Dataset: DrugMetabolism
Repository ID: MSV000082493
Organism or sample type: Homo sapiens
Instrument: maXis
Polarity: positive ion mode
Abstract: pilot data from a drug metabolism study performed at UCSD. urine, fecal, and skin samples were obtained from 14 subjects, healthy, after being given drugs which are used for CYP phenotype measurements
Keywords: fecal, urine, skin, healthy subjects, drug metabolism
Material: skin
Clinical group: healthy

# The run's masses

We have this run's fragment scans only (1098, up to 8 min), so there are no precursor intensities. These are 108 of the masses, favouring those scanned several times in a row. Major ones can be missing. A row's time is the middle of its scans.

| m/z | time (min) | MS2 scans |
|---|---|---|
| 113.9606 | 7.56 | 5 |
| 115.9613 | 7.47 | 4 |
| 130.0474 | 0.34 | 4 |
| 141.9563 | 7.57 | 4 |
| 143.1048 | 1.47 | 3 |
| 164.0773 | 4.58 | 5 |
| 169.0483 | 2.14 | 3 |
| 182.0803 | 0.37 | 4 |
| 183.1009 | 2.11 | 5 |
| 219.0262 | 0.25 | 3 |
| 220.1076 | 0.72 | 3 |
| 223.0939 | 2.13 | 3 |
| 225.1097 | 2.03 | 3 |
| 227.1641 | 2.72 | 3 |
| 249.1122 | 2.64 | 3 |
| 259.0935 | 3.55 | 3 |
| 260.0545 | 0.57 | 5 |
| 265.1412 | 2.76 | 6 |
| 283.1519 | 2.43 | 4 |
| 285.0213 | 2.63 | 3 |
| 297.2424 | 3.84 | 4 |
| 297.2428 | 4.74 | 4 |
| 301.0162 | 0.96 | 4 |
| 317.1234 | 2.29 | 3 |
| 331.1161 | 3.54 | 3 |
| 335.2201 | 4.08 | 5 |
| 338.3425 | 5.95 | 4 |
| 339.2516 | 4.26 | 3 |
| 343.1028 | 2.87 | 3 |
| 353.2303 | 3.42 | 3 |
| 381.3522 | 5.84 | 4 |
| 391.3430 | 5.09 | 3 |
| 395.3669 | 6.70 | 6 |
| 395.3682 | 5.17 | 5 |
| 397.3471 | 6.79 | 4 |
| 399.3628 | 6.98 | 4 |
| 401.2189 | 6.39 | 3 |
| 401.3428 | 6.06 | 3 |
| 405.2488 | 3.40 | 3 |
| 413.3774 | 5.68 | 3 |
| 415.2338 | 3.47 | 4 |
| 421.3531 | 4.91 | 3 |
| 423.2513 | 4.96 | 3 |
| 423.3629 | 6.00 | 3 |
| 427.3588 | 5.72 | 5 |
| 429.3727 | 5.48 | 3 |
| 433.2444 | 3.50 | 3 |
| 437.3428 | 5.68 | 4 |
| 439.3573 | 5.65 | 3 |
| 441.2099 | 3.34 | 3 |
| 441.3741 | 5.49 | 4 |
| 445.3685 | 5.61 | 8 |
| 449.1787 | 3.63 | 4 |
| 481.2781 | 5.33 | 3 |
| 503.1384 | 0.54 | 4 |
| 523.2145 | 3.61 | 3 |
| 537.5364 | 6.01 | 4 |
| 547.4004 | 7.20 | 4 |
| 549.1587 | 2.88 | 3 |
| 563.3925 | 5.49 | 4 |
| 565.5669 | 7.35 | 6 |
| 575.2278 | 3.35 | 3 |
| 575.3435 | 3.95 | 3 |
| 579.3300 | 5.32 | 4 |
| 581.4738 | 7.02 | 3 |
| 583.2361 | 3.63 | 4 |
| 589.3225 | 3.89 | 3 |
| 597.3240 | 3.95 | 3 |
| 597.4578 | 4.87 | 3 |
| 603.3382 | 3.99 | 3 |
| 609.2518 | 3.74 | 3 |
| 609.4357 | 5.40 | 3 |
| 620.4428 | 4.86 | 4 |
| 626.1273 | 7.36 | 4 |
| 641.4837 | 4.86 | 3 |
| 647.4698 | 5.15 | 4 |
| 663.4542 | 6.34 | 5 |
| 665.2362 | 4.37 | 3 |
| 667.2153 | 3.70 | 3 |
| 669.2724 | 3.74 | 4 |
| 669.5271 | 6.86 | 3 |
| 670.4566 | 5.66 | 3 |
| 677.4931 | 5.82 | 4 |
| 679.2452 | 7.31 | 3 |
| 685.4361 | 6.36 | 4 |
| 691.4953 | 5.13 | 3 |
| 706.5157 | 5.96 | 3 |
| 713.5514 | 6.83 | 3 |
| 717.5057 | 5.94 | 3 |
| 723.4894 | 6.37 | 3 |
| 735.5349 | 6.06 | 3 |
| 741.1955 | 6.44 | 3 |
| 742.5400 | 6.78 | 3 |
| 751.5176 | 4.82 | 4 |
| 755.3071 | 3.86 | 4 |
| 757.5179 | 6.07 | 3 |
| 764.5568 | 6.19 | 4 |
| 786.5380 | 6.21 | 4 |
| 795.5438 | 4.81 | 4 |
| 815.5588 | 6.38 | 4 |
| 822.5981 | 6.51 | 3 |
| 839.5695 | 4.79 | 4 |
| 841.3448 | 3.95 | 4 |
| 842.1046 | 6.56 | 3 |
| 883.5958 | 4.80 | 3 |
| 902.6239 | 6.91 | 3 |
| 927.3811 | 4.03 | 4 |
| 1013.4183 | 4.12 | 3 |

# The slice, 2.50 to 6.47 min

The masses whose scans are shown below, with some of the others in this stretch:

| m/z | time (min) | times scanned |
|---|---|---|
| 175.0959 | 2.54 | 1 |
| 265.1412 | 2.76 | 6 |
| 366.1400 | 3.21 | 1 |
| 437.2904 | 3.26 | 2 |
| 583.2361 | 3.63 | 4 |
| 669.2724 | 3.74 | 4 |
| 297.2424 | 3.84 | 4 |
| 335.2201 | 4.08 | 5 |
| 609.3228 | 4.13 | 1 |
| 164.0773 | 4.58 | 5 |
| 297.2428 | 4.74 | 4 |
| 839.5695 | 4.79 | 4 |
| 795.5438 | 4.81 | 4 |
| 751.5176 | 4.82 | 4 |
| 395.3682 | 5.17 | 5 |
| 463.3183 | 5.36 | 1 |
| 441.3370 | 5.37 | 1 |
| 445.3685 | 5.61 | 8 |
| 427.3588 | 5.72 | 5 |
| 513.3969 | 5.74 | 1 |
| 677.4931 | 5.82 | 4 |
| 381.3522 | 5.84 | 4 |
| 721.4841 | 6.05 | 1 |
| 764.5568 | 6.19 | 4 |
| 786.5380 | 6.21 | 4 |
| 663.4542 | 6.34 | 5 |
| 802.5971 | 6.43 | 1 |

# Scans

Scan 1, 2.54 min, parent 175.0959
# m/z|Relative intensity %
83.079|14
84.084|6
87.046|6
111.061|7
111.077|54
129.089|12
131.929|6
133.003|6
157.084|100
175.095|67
[M+H]+ of C8H14O4, probably Suberic acid, O=C(O)CCCCCCC(=O)O. Class: Fatty Acyls. A better scan would help confirm this.
Annotated peaks:
- 129.089: C7H13O2+ loss of CH2O2
- 157.084: C8H13O3+ loss of H2O
- 175.095: C8H15O4+ (precursor)
Structure candidates for C8H14O4 [M+H]+, most likely first:
- 0.73 Suberic acid, O=C(O)CCCCCCC(=O)O
- 0.27 something else

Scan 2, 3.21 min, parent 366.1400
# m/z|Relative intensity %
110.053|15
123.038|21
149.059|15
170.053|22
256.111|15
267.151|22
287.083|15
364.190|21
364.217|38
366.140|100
Low-mass fragments fit 170.053 C6H8N3O3+.

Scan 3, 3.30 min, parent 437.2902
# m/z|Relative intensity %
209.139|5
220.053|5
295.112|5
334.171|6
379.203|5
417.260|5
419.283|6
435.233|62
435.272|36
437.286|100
No annotation.

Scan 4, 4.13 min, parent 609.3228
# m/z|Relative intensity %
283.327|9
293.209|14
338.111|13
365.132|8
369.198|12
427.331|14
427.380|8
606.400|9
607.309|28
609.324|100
Best ion formula, uncertain: C30H50NaO11+. This ion alone may not settle the call.

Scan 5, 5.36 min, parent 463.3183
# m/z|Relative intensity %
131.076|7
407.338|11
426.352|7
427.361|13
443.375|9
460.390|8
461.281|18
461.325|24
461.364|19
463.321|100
Best ion formula, uncertain: C29H44NaO3+. This ion alone may not settle the call.

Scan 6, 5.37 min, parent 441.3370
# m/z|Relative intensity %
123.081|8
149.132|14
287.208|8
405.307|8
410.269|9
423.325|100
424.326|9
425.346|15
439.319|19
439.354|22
Best ion formula, uncertain: C29H45O3+.
Annotated peaks:
- 123.081: C8H11O+
- 149.132: C11H17+
- 423.325: C29H43O2+ loss of H2O

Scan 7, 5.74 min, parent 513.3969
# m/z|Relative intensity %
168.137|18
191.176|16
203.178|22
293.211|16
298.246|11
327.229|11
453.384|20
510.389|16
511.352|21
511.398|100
Best ion formula, uncertain: C33H53O4+. A better scan would help confirm this. Some main peaks are unassigned, so the spectrum may be mixed.

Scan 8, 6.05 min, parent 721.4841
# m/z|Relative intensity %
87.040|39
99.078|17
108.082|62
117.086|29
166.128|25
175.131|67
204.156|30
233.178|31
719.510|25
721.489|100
Low-mass fragments fit 108.082 C7H10N+.

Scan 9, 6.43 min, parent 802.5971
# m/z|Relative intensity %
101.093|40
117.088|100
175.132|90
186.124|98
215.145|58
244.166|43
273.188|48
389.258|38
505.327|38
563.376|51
Unknown.

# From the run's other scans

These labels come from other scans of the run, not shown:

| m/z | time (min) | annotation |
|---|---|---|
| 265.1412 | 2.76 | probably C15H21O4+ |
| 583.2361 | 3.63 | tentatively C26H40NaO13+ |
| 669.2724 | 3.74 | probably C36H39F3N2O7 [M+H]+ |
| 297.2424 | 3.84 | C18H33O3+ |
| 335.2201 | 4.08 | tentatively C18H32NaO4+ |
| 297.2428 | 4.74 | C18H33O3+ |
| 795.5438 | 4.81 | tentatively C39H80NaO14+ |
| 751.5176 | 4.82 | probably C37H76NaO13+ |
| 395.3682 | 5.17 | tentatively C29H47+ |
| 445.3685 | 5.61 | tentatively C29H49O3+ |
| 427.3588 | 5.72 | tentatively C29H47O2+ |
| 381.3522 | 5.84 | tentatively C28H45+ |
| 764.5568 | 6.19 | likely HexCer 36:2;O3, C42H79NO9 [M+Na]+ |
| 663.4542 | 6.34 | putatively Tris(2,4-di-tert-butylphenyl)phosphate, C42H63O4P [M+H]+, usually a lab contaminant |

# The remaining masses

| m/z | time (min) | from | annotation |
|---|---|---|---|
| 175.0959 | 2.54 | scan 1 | likely Suberic acid, C8H14O4 [M+H]+ |
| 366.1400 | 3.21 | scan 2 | unknown |
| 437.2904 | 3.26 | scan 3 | unknown |
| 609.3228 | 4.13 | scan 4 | tentatively C30H50NaO11+ |
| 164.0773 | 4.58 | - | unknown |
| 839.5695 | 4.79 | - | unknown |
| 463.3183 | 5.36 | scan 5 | tentatively C29H44NaO3+ |
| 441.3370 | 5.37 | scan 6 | tentatively C29H45O3+ |
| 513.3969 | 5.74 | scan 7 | tentatively C33H53O4+ (the spectrum may be mixed) |
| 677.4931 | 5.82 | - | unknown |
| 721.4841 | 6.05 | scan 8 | unknown |
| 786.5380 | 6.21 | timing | probably [M+2Na-H]+ of the molecule that gives 764.5568 (likely HexCer 36:2;O3) |
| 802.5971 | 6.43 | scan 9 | unknown |

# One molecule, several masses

- At 6.19 min, 2 masses probably come from one molecule, likely HexCer 36:2;O3 (C42H79NO9): 764.5568 [M+Na]+ and 786.5380 [M+2Na-H]+.